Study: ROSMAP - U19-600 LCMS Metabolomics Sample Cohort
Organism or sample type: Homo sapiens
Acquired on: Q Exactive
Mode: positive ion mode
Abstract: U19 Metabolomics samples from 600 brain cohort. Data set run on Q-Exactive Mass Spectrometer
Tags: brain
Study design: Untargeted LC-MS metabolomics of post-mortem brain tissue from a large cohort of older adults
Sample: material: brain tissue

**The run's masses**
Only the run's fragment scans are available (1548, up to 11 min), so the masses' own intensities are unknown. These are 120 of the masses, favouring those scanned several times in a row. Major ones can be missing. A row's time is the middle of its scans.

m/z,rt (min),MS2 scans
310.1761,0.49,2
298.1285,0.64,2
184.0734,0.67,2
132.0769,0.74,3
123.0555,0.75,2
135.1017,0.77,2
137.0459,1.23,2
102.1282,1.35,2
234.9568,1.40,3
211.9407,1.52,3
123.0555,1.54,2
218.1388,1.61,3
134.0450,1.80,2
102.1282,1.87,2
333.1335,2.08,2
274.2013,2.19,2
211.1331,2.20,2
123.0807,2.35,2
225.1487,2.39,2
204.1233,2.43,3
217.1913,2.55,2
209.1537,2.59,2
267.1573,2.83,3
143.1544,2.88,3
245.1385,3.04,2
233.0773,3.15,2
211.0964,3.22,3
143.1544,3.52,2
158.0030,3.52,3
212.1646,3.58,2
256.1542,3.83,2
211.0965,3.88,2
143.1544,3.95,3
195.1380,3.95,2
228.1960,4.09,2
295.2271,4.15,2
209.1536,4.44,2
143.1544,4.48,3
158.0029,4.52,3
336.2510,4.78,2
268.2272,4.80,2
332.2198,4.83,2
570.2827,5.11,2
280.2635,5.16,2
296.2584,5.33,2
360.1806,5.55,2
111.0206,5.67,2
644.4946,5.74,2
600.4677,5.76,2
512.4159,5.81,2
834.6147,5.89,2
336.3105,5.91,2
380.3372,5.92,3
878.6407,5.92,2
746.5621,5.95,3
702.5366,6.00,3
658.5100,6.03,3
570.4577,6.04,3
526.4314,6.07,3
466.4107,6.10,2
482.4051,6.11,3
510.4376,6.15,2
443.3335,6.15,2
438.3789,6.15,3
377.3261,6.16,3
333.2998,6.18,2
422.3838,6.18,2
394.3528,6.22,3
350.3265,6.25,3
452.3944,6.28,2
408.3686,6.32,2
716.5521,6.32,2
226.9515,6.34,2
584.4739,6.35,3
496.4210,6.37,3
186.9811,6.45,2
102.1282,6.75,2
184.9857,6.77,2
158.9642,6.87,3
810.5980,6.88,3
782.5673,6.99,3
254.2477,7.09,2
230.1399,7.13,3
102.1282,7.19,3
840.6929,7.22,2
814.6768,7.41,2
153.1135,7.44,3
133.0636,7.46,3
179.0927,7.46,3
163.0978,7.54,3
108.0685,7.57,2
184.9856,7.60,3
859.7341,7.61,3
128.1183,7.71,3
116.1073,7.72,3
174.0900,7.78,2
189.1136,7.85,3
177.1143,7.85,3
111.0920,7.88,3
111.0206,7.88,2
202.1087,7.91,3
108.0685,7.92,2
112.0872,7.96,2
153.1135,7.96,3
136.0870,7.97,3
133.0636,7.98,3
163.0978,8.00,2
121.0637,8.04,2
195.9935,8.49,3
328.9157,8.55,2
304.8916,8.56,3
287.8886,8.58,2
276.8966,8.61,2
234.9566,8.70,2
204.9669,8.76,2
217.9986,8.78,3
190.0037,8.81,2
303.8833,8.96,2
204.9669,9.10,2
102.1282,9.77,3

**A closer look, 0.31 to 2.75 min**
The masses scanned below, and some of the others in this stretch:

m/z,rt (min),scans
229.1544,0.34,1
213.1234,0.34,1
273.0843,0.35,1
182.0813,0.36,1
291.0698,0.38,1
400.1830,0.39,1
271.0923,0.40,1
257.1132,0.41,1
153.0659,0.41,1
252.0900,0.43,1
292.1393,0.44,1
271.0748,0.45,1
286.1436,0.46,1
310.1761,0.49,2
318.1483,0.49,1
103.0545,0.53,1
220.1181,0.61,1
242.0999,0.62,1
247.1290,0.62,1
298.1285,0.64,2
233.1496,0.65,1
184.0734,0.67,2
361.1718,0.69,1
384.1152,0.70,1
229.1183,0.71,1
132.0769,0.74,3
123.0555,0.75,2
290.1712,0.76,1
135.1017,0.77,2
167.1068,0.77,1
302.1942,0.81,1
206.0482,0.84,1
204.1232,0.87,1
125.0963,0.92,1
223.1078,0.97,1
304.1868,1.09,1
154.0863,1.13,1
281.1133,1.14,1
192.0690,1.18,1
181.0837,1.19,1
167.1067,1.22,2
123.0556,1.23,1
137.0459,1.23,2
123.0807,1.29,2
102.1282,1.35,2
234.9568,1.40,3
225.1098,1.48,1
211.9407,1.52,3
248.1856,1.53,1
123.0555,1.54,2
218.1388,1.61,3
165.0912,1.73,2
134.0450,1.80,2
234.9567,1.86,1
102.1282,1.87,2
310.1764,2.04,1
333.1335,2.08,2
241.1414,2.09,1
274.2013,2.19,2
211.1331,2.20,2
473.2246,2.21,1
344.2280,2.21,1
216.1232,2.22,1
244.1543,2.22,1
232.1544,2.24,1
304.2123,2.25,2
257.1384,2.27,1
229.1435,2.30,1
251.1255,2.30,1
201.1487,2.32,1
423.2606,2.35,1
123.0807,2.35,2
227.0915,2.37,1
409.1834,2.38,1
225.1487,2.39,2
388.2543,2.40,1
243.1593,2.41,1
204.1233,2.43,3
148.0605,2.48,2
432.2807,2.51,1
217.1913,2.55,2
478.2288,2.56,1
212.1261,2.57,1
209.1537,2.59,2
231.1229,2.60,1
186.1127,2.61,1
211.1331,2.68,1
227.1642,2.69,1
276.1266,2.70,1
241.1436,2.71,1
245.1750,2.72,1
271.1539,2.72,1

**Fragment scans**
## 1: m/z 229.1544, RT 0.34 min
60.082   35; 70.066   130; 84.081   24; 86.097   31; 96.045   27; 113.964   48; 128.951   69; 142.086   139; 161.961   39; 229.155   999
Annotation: Likely formula C11H20N2O3 ([M+H]+, ion C11H21N2O3+).
Peaks:
- 229.155: C11H21N2O3+ precursor
- 142.086: C7H12NO2+ (C4H9NO lost)
- 96.045: C5H6NO+ (C6H15NO2 lost)
- 86.097: C5H12N+ (C6H9NO3 lost)
- 84.081: C5H10N+ (C6H11NO3 lost)
- 70.066: C4H8N+ (C7H13NO3 lost)
- 60.082: C3H10N+ (C8H11NO3 lost)

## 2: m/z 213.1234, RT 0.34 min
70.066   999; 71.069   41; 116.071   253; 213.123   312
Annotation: Tentatively Pro-Pro, O=C(O)C1CCCN1C(=O)C1CCCN1 or a related isomer (C10H16N2O3, [M+H]+). Likely class: Carboxylic acids and derivatives.
Peaks:
- 213.123: C10H17N2O3+ precursor
- 116.071: C5H10NO2+ (C5H7NO lost)
- 70.066: C4H8N+ (C6H9NO3 lost)

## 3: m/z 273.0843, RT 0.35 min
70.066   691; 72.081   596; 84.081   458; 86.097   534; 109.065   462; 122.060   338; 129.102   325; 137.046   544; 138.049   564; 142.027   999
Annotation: Tentative composition C10H9N8O2+. The call may need more than this one scan.

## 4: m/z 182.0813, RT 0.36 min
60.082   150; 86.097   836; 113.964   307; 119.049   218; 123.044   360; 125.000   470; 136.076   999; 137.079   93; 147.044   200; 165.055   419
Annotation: [M+H]+ of C9H11NO3, probably Tyrosine, NC(Cc1ccc(O)cc1)C(=O)O. Likely class: Carboxylic acids and derivatives.
Peaks:
- 165.055: C9H9O3+ (NH3 lost)
- 147.044: C9H7O2+ (H2O + NH3 lost)
- 136.076: C8H10NO+ tyrosine immonium
- 123.044: C7H7O2+ (C2H5NO lost)
- 119.049: C8H7O+ (CH5NO2 lost)
Possible structures for C9H11NO3 [M+H]+ (probability):
- Tyrosine, NC(Cc1ccc(O)cc1)C(=O)O 0.89
- not listed 0.11

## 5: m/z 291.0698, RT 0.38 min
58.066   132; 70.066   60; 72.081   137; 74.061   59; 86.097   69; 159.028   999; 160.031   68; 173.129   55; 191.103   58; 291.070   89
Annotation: Tentatively Inosine, O=c1nc[nH]c2c1ncn2C1OC(CO)C(O)C1O (C10H12N4O5, [M+Na]+).
Peaks:
- 291.070: C10H12N4NaO5+ precursor
- 159.028: C5H4N4NaO+ (C5H8O4 lost)
- 74.061: C3H8NO+
- 72.081: C4H10N+
- 70.066: C4H8N+
- 58.066: C3H8N+
Possible structures for C10H12N4O5 [M+Na]+ (probability):
- Inosine, O=c1nc[nH]c2c1ncn2C1OC(CO)C(O)C1O 0.50
- not listed 0.50

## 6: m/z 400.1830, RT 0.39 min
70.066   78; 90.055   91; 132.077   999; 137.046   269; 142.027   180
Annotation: By mass alone: 137.046 C5H5N4O+, 90.055 C3H8NO2+, 70.066 C4H8N+. Candidate ion formulas, none certain: C16H26N5O7+ 0.18.

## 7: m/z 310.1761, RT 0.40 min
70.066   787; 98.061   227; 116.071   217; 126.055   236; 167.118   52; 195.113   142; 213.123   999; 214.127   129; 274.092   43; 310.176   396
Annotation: Likely Pro-Pro-Pro, O=C(O)C1CCCN1C(=O)C1CCCN1C(=O)C1CCCN1 or a close isomer (C15H23N3O4, [M+H]+). Likely class: Polypeptides.
Peaks:
- 310.176: C15H24N3O4+ precursor
- 213.123: C10H17N2O3+ (C5H7NO lost)
- 195.113: C10H15N2O2+ (C5H9NO2 lost)
- 167.118: C9H15N2O+ (C6H9NO3 lost)
- 126.055: C6H8NO2+ (C9H16N2O2 lost)
- 116.071: C5H10NO2+ (C10H14N2O2 lost)
- 98.061: C5H8NO+
- 70.066: C4H8N+

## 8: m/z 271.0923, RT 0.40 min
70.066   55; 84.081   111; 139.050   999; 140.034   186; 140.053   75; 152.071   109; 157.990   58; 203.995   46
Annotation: Likely formula C11H14N2O6 ([M+H]+, ion C11H15N2O6+).
Peaks:
- 152.071: C8H10NO2+ (C3H5NO4 lost)
- 140.034: C6H6NO3+ (C5H9NO3 lost)
- 139.050: C6H7N2O2+ (C5H8O4 lost)
- 84.081: C5H10N+ (C6H5NO6 lost)
- 70.066: C4H8N+
Possible structures for C11H14N2O6 [M+H]+ (probability):
- 1 Beta-ribofuranosylpyridin-4-one 3-carboxamide, NC(=O)c1cn(C2OC(CO)C(O)C2O)ccc1=O 0.13
- not listed 0.87

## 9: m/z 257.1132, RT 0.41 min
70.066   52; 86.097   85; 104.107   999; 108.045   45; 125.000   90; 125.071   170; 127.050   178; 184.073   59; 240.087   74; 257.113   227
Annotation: Tentatively 1-(beta-Ribofuranosyl)-1,4-dihydronicotinamide, NC(=O)C1=CN(C2OC(CO)C(O)C2O)C=CC1 (C11H16N2O5, [M+H]+).
Peaks:
- 257.113: C11H17N2O5+ precursor
- 240.087: C11H14NO5+ (NH3 lost)
- 127.050: C5H7N2O2+ (C6H10O3 lost)
- 125.071: C6H9N2O+ (C5H8O4 lost)
- 108.045: C6H6NO+ (C5H11NO4 lost)
- 104.107: C5H14NO+ (C6H3NO4 lost)
- 86.097: C5H12N+ (C6H5NO5 lost)
- 70.066: C4H8N+ (C7H9NO5 lost)
Possible structures for C11H16N2O5 [M+H]+ (probability):
- 1-(beta-Ribofuranosyl)-1,4-dihydronicotinamide, NC(=O)C1=CN(C2OC(CO)C(O)C2O)C=CC1 0.62
- not listed 0.38

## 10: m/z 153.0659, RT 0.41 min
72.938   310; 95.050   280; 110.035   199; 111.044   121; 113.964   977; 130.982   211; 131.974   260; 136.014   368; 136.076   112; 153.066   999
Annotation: Likely formula C7H8N2O2 ([M+H]+, ion C7H9N2O2+).

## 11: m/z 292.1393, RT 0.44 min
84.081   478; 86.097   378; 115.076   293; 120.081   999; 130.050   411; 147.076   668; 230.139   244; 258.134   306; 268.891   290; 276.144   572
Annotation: Ion formula C12H22NO7+; adduct and structure open.
Peaks:
- 230.139: C11H20NO4+ (CH2O3 lost)
- 130.050: C5H8NO3+ (C7H14O4 lost)
- 120.081: C8H10N+
- 115.076: C6H11O2+ (C6H11NO5 lost)
- 86.097: C5H12N+
- 84.081: C5H10N+

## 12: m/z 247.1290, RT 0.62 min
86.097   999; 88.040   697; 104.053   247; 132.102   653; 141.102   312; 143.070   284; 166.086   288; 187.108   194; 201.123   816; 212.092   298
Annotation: Tentative: aspartylleucine (C10H18N2O5, [M+H]+), CC(C)CC(NC(=O)C(N)CC(=O)O)C(=O)O, or a close isomer. Compound class: Organic acids and derivatives / Carboxylic acids and derivatives.
Peaks:
- 212.092: C10H14NO4+ (H2O + NH3 lost)
- 201.123: C9H17N2O3+ (CH2O2 lost)
- 187.108: C8H15N2O3+ (C2H4O2 lost)
- 166.086: C9H12NO2+
- 141.102: C7H13N2O+ (C3H6O4 lost)
- 132.102: C6H14NO2+ (C4H5NO3 lost)
- 88.040: C3H6NO2+ (C7H13NO3 lost)
- 86.097: C5H12N+ (C5H7NO5 lost)

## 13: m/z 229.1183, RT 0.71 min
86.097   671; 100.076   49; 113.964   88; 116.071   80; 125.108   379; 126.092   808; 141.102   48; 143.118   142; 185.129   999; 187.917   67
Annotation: Ion formula C10H17N2O4+; adduct and structure open. Likely class: Carboxylic acids and derivatives.
Peaks:
- 185.129: C9H17N2O2+ (CO2 lost)
- 143.118: C7H15N2O+ (C3H2O3 lost)
- 141.102: C7H13N2O+ (C3H4O3 lost)
- 126.092: C7H12NO+ (C3H5NO3 lost)
- 125.108: C7H13N2+ (C3H4O4 lost)
- 116.071: C5H10NO2+ (C5H7NO2 lost)
- 100.076: C5H10NO+ (C5H7NO3 lost)
- 86.097: C5H12N+ (C5H5NO4 lost)

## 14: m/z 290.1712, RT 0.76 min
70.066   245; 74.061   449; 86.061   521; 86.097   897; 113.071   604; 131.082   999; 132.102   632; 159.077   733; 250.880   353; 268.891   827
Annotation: Likely formula C12H23N3O5 ([M+H]+, ion C12H24N3O5+).
Peaks:
- 159.077: C6H11N2O3+ (C6H13NO2 lost)
- 132.102: C6H14NO2+ (C6H10N2O3 lost)
- 131.082: C5H11N2O2+ (C7H13NO3 lost)
- 113.071: C5H9N2O+ (C7H15NO4 lost)
- 86.097: C5H12N+
- 86.061: C4H8NO+
- 74.061: C3H8NO+
- 70.066: C4H8N+

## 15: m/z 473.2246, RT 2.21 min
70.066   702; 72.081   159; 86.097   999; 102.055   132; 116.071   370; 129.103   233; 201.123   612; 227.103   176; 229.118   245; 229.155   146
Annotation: Likely formula C20H32N4O9 ([M+H]+, ion C20H33N4O9+).
Peaks:
- 229.155: C11H21N2O3+
- 229.118: C10H17N2O4+
- 227.103: C10H15N2O4+
- 201.123: C9H17N2O3+
- 129.103: C6H13N2O+
- 116.071: C5H10NO2+
- 102.055: C4H8NO2+
- 86.097: C5H12N+
- 72.081: C4H10N+
- 70.066: C4H8N+
Possible structures for C20H32N4O9 [M+H]+ (probability):
- CC(C)CC(NC(=O)C(N)CC(=O)O)C(=O)NC(CCC(=O)O)C(=O)N1CCCC1C(=O)O (in silico) 0.09
- CCC(C)C(NC(=O)C(N)CC(=O)O)C(=O)NC(CCC(=O)O)C(=O)N1CCCC1C(=O)O (in silico) 0.05
- not listed 0.86

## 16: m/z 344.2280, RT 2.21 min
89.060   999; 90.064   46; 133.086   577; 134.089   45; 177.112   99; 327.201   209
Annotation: C14H30O8, seen as [M+NH4]+; assigned to heptaethylene glycol, OCCOCCOCCOCCOCCOCCOCCO. Likely class: Organooxygen compounds.
Peaks:
- 327.201: C14H31O8+ (NH3 lost)
- 177.112: C8H17O4+
- 133.086: C6H13O3+
- 89.060: C4H9O2+
Possible structures for C14H30O8 [M+NH4]+ (probability):
- heptaethylene glycol, OCCOCCOCCOCCOCCOCCOCCO 0.96
- not listed 0.04

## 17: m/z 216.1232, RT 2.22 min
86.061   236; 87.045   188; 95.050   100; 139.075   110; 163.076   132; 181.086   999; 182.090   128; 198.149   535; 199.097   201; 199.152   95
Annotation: Ion formula C10H18NO4+; adduct and structure open.
Peaks:
- 199.097: C10H15O4+ (NH3 lost)
- 181.086: C10H13O3+ (H2O + NH3 lost)
- 163.076: C10H11O2+ (2 H2O + NH3 lost)
- 139.075: C8H11O2+ (C2H7NO2 lost)
- 95.050: C6H7O+ (C4H11NO3 lost)
- 87.045: C4H7O2+ (C6H11NO2 lost)

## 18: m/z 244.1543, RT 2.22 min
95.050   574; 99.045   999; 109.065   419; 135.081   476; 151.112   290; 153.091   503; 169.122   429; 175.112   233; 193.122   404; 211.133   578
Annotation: Ion formula C12H22NO4+; adduct and structure open.
Peaks:
- 169.122: C10H17O2+ (C2H5NO2 lost)
- 153.091: C9H13O2+ (C3H9NO2 lost)
- 151.112: C10H15O+ (C2H7NO3 lost)
- 135.081: C9H11O+
- 109.065: C7H9O+ (C5H13NO3 lost)
- 99.045: C5H7O2+ (C7H15NO2 lost)
- 95.050: C6H7O+ (C6H15NO3 lost)

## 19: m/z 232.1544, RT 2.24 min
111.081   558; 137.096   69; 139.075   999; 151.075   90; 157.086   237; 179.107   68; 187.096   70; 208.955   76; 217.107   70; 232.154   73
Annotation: Likely formula C11H18O4 ([M+NH4]+, ion C11H22NO4+).
Peaks:
- 232.154: C11H22NO4+ precursor
- 187.096: C9H15O4+ (C2H7N lost)
- 179.107: C11H15O2+ (2 H2O + NH3 lost)
- 157.086: C8H13O3+ (C3H9NO lost)
- 151.075: C9H11O2+
- 139.075: C8H11O2+
- 137.096: C9H13O+
- 111.081: C7H11O+ (C4H11NO3 lost)
Possible structures for C11H18O4 [M+NH4]+ (probability):
- 8-oxo-8-prop-2-enoxyoctanoic acid, C=CCOC(=O)CCCCCCC(=O)O 0.08
- 1,5-dioxacyclotridecane-6,13-dione, O=C1CCCCCCC(=O)OCCCO1 0.08
- 2-methyl-1,4-dioxacyclododecane-5,12-dione, CC1COC(=O)CCCCCCC(=O)O1 0.05
- not listed 0.79

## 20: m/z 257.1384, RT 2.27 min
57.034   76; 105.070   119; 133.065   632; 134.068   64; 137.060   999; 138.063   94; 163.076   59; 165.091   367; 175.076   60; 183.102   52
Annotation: Likely formula C13H20O5 ([M+H]+, ion C13H21O5+).
Peaks:
- 183.102: C10H15O3+ (C3H6O2 lost)
- 175.076: C11H11O2+
- 165.091: C10H13O2+ (C3H8O3 lost)
- 163.076: C10H11O2+
- 137.060: C8H9O2+ (C5H12O3 lost)
- 133.065: C9H9O+
- 105.070: C8H9+ (C5H12O5 lost)
- 57.034: C3H5O+
Possible structures for C13H20O5 [M+H]+ (probability):
- 2-[4-(3-Hydroxypropyl)-2-methoxyphenoxy]-1,3-propanediol, COc1cc(CCCO)ccc1OC(CO)CO 0.17
- not listed 0.83

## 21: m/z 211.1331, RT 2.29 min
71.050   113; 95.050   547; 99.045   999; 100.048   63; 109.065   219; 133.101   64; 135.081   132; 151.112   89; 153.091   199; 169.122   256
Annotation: Ion formula C12H19O3+; adduct and structure open.
Peaks:
- 169.122: C10H17O2+ (C2H2O lost)
- 153.091: C9H13O2+ (C3H6O lost)
- 151.112: C10H15O+ (C2H4O2 lost)
- 135.081: C9H11O+ (C3H8O2 lost)
- 133.101: C10H13+ (C2H6O3 lost)
- 109.065: C7H9O+ (C5H10O2 lost)
- 99.045: C5H7O2+ (C7H12O lost)
- 95.050: C6H7O+ (C6H12O2 lost)
- 71.050: C4H7O+ (C8H12O2 lost)

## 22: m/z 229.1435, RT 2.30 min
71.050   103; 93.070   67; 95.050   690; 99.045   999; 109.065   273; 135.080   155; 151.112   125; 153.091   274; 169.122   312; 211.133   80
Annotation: Likely formula C12H20O4 ([M+H]+, ion C12H21O4+).
Peaks:
- 211.133: C12H19O3+ (H2O lost)
- 169.122: C10H17O2+ (C2H4O2 lost)
- 153.091: C9H13O2+ (C3H8O2 lost)
- 151.112: C10H15O+ (C2H6O3 lost)
- 135.080: C9H11O+
- 109.065: C7H9O+ (C5H12O3 lost)
- 99.045: C5H7O2+ (C7H14O2 lost)
- 95.050: C6H7O+ (C6H14O3 lost)
- 93.070: C7H9+ (C5H12O4 lost)
- 71.050: C4H7O+ (C8H14O3 lost)

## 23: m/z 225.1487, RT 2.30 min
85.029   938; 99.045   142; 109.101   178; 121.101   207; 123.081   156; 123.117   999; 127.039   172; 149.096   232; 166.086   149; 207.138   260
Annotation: Ion formula C13H21O3+; adduct and structure open.
Peaks:
- 207.138: C13H19O2+ (H2O lost)
- 149.096: C10H13O+ (C3H8O2 lost)
- 127.039: C6H7O3+ (C7H14 lost)
- 123.117: C9H15+ (C4H6O3 lost)
- 123.081: C8H11O+ (C5H10O2 lost)
- 121.101: C9H13+ (C4H8O3 lost)
- 109.101: C8H13+ (C5H8O3 lost)
- 99.045: C5H7O2+ (C8H14O lost)
- 85.029: C4H5O2+ (C9H16O lost)

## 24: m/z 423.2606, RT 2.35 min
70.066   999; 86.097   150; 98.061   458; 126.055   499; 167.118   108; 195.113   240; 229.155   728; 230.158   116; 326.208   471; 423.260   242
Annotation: Likely formula C21H34N4O5 ([M+H]+, ion C21H35N4O5+). Likely class: Polypeptides.
Peaks:
- 423.260: C21H35N4O5+ precursor
- 326.208: C16H28N3O4+ (C5H7NO lost)
- 229.155: C11H21N2O3+ (C10H14N2O2 lost)
- 195.113: C10H15N2O2+
- 167.118: C9H15N2O+
- 126.055: C6H8NO2+
- 98.061: C5H8NO+
- 86.097: C5H12N+
- 70.066: C4H8N+
Possible structures for C21H34N4O5 [M+H]+ (probability):
- CC(C)CC(NC(=O)C1CCCN1C(=O)C1CCCN1C(=O)C1CCCN1)C(=O)O (in silico) 0.09
- CCC(C)C(NC(=O)C1CCCN1C(=O)C1CCCN1C(=O)C1CCCN1)C(=O)O (in silico) 0.09
- not listed 0.82

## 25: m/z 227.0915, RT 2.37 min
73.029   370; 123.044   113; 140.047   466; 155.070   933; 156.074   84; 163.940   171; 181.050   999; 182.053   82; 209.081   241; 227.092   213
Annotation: Likely formula C11H14O5 ([M+H]+, ion C11H15O5+). Likely class: Organooxygen compounds.
Peaks:
- 227.092: C11H15O5+ precursor
- 209.081: C11H13O4+ (H2O lost)
- 181.050: C9H9O4+ (C2H6O lost)
- 155.070: C8H11O3+ (C3H4O2 lost)
- 140.047: C7H8O3+•
- 123.044: C7H7O2+ (C4H8O3 lost)
- 73.029: C3H5O2+ (C8H10O3 lost)
Possible structures for C11H14O5 [M+H]+ (probability):
- COc1cc(C(=O)CCO)cc(OC)c1O 0.44
- COc1cc(C(=O)CCO)cc(CO)c1O 0.03
- not listed 0.53

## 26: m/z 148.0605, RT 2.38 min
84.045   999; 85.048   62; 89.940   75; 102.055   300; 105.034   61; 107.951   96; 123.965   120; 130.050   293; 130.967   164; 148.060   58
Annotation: C5H9NO4, seen as [M+H]+; assigned to glutamic acid, NC(CCC(=O)O)C(=O)O. Likely class: Carboxylic acids and derivatives.
Peaks:
- 148.060: C5H10NO4+ precursor
- 130.050: C5H8NO3+ (H2O lost)
- 102.055: C4H8NO2+ (CH2O2 lost)
- 84.045: C4H6NO+ (CH2O2 + H2O lost)
Possible structures for C5H9NO4 [M+H]+ (probability):
- glutamic acid, NC(CCC(=O)O)C(=O)O 0.93
- not listed 0.07

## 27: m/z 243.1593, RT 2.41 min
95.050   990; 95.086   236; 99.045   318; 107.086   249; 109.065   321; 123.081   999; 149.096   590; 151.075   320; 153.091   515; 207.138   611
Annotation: Likely formula C13H22O4 ([M+H]+, ion C13H23O4+).
Peaks:
- 207.138: C13H19O2+ (2 H2O lost)
- 153.091: C9H13O2+ (C4H10O2 lost)
- 149.096: C10H13O+
- 123.081: C8H11O+ (C5H12O3 lost)
- 109.065: C7H9O+ (C6H14O3 lost)
- 107.086: C8H11+ (C5H12O4 lost)
- 99.045: C5H7O2+ (C8H16O2 lost)
- 95.086: C7H11+ (C6H12O4 lost)
- 95.050: C6H7O+ (C7H16O3 lost)

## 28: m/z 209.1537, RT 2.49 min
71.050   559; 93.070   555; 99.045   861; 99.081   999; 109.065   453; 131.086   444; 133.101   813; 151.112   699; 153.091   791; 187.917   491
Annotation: Ion formula C13H21O2+; adduct and structure open.
Peaks:
- 153.091: C9H13O2+ (C4H8 lost)
- 151.112: C10H15O+ (C3H6O lost)
- 133.101: C10H13+ (C3H8O2 lost)
- 131.086: C10H11+
- 109.065: C7H9O+ (C6H12O lost)
- 99.081: C6H11O+ (C7H10O lost)
- 99.045: C5H7O2+ (C8H14 lost)
- 93.070: C7H9+ (C6H12O2 lost)
- 71.050: C4H7O+ (C9H14O lost)

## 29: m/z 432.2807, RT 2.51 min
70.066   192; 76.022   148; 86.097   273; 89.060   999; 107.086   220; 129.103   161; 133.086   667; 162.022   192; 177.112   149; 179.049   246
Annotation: Ion formula C18H42NO10+; adduct and structure open. Likely class: Organooxygen compounds.
Peaks:
- 177.112: C8H17O4+
- 133.086: C6H13O3+
- 107.086: C8H11+
- 89.060: C4H9O2+

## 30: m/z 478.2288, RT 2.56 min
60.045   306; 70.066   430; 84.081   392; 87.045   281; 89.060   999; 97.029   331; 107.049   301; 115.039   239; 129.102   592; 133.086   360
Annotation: Ion formula C21H36NO11+; adduct and structure open.
Peaks:
- 133.086: C6H13O3+
- 115.039: C5H7O3+
- 107.049: C7H7O+
- 97.029: C5H5O2+
- 89.060: C4H9O2+
- 87.045: C4H7O2+

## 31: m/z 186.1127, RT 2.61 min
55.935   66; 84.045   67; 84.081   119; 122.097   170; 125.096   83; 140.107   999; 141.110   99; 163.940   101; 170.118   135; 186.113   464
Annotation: Ion formula C9H16NO3+; adduct and structure open. Likely class: Carboxylic acids and derivatives. Possibly formed in the source.
Peaks:
- 186.113: C9H16NO3+ precursor
- 140.107: C8H14NO+ (CH2O2 lost)
- 125.096: C8H13O+ (CH3NO2 lost)
- 122.097: C8H12N+ (CH2O2 + H2O lost)
- 84.081: C5H10N+ (C4H6O3 lost)
- 84.045: C4H6NO+ (C5H10O2 lost)

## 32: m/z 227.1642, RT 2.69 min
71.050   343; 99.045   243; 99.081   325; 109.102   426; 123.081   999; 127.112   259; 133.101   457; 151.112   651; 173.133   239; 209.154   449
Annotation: Likely formula C13H22O3 ([M+H]+, ion C13H23O3+).
Peaks:
- 209.154: C13H21O2+ (H2O lost)
- 173.133: C13H17+ (3 H2O lost)
- 151.112: C10H15O+ (C3H8O2 lost)
- 133.101: C10H13+
- 127.112: C8H15O+ (C5H8O2 lost)
- 123.081: C8H11O+ (C5H12O2 lost)
- 109.102: C8H13+ (C5H10O3 lost)
- 99.081: C6H11O+ (C7H12O2 lost)
- 99.045: C5H7O2+ (C8H16O lost)
- 71.050: C4H7O+ (C9H16O2 lost)

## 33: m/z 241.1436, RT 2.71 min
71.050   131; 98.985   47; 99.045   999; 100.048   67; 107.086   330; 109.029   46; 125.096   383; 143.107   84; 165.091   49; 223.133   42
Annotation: Likely formula C13H20O4 ([M+H]+, ion C13H21O4+).
Peaks:
- 223.133: C13H19O3+ (H2O lost)
- 165.091: C10H13O2+ (C3H8O2 lost)
- 143.107: C8H15O2+ (C5H6O2 lost)
- 125.096: C8H13O+ (C5H8O3 lost)
- 109.029: C6H5O2+ (C7H16O2 lost)
- 107.086: C8H11+ (C5H10O4 lost)
- 99.045: C5H7O2+ (C8H14O2 lost)
- 71.050: C4H7O+ (C9H14O3 lost)
Possible structures for C13H20O4 [M+H]+ (probability):
- 6,6-dimethylundecane-2,5,7,10-tetrone, CC(=O)CCC(=O)C(C)(C)C(=O)CCC(C)=O (in silico) 0.13
- tridecane-2,5,9,12-tetrone, CC(=O)CCC(=O)CCCC(=O)CCC(C)=O 0.08
- CC12CCC3(OO1)C(C)(C)CCC(=O)C3(C)O2 0.03
- not listed 0.76

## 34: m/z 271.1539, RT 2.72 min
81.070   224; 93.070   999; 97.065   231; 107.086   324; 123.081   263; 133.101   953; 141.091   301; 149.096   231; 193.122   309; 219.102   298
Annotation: Formula only (level 4): C14H22O5, [M+H]+.
Peaks:
- 219.102: C13H15O3+
- 193.122: C12H17O2+ (C2H6O3 lost)
- 149.096: C10H13O+ (C4H10O4 lost)
- 141.091: C8H13O2+ (C6H10O3 lost)
- 133.101: C10H13+ (C4H10O5 lost)
- 123.081: C8H11O+ (C6H12O4 lost)
- 107.086: C8H11+ (C6H12O5 lost)
- 97.065: C6H9O+ (C8H14O4 lost)
- 93.070: C7H9+ (C7H14O5 lost)
- 81.070: C6H9+ (C8H14O5 lost)

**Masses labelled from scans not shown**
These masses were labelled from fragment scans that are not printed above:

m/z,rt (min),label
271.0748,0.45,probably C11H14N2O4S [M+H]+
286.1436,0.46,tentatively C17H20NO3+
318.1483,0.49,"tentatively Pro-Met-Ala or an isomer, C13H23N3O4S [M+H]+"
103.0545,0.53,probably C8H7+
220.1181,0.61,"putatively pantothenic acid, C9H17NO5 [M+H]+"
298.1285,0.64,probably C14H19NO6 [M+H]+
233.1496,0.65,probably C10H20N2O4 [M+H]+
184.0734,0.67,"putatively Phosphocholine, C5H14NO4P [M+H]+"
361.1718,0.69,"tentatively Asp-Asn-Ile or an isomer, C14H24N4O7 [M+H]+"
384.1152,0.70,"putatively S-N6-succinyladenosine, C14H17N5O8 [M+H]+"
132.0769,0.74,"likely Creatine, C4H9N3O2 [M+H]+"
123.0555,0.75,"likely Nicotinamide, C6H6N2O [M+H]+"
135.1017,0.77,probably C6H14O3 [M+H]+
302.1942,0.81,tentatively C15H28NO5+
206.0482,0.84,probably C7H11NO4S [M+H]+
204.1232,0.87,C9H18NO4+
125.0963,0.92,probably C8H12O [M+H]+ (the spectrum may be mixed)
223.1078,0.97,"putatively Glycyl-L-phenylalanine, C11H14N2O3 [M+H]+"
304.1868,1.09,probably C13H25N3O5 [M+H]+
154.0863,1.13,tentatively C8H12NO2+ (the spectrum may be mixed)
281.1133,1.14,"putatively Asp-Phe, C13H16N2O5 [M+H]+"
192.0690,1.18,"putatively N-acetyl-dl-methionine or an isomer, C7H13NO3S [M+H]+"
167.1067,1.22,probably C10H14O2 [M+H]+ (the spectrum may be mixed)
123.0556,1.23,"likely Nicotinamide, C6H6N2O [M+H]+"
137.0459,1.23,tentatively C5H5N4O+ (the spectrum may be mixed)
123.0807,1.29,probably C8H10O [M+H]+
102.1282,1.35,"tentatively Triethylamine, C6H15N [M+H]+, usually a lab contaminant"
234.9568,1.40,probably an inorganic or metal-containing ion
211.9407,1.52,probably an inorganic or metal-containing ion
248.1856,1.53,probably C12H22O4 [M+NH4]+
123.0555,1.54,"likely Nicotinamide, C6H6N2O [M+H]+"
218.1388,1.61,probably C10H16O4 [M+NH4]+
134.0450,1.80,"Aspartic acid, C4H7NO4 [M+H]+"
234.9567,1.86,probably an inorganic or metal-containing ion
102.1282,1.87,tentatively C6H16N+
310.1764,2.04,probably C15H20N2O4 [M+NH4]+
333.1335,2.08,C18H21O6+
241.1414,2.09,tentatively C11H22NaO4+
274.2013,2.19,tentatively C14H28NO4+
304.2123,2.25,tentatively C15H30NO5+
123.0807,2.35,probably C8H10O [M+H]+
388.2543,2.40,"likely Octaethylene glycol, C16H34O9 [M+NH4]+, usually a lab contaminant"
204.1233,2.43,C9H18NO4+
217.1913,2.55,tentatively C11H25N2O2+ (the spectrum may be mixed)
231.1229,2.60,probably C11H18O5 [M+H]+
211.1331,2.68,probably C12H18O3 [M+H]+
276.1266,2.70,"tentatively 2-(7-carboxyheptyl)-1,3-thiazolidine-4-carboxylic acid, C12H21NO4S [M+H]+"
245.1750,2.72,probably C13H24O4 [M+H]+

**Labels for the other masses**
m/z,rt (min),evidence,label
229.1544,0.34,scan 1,probably C11H20N2O3 [M+H]+
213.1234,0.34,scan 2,"tentatively Pro-Pro or an isomer, C10H16N2O3 [M+H]+"
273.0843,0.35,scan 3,tentatively C10H9N8O2+
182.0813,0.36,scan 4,"likely Tyrosine, C9H11NO3 [M+H]+"
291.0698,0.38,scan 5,"tentatively Inosine, C10H12N4O5 [M+Na]+"
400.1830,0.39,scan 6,unassigned
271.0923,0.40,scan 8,probably C11H14N2O6 [M+H]+
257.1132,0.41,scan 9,"tentatively 1-(beta-Ribofuranosyl)-1,4-dihydronicotinamide, C11H16N2O5 [M+H]+"
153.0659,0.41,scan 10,probably C7H8N2O2 [M+H]+
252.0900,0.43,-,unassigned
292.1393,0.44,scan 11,C12H22NO7+
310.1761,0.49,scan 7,"likely Pro-Pro-Pro or an isomer, C15H23N3O4 [M+H]+"
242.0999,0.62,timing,probably [M+Na]+ of the molecule that gives 220.1181 (putatively pantothenic acid)
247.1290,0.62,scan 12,"tentatively aspartylleucine or an isomer, C10H18N2O5 [M+H]+"
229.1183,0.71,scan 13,C10H17N2O4+
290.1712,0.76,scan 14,probably C12H23N3O5 [M+H]+
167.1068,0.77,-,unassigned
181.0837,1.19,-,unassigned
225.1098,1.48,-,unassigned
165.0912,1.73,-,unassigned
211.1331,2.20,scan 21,C12H19O3+
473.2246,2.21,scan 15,probably C20H32N4O9 [M+H]+
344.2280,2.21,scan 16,"heptaethylene glycol, C14H30O8 [M+NH4]+, usually a lab contaminant"
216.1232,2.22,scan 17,C10H18NO4+
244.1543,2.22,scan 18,C12H22NO4+
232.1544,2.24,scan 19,probably C11H18O4 [M+NH4]+
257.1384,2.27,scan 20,probably C13H20O5 [M+H]+
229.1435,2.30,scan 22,probably C12H20O4 [M+H]+
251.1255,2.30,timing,probably [M+Na]+ of the molecule that gives 229.1435 (C12H20O4)
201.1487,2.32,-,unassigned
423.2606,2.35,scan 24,probably C21H34N4O5 [M+H]+
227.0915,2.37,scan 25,probably C11H14O5 [M+H]+
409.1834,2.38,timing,"probably [M+K]+ of the molecule that gives 388.2543 (likely Octaethylene glycol), usually a lab contaminant"
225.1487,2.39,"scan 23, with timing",probably [M+H-H2O]+ of the molecule that gives 243.1593 (C13H22O4)
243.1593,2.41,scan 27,probably C13H22O4 [M+H]+
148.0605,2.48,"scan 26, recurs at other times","glutamic acid, C5H9NO4 [M+H]+ (perhaps background, or a peak's tail)"
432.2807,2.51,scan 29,C18H42NO10+
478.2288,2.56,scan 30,C21H36NO11+
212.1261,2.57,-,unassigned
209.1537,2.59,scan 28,C13H21O2+
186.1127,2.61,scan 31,C9H16NO3+
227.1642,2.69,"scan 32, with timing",probably [M+H-H2O]+ of the molecule that gives 245.1750 (C13H24O4)
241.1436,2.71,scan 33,probably C13H20O4 [M+H]+
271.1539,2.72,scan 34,probably C14H22O5 [M+H]+

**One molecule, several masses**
- At 0.61 min, 2 masses probably come from one molecule, putatively pantothenic acid (C9H17NO5): 220.1181 [M+H]+ and 242.0999 [M+Na]+.
- At 2.30 min, 2 masses probably come from one molecule, C12H20O4: 229.1435 [M+H]+ and 251.1255 [M+Na]+.
- At 2.40 min, 2 masses probably come from one molecule, likely Octaethylene glycol (C16H34O9), usually a lab contaminant: 388.2543 [M+NH4]+ and 409.1834 [M+K]+.
- At 2.41 min, 2 masses probably come from one molecule, C13H22O4: 243.1593 [M+H]+ and 225.1487 [M+H-H2O]+.
- At 2.72 min, 2 masses probably come from one molecule, C13H24O4: 245.1750 [M+H]+ and 227.1642 [M+H-H2O]+.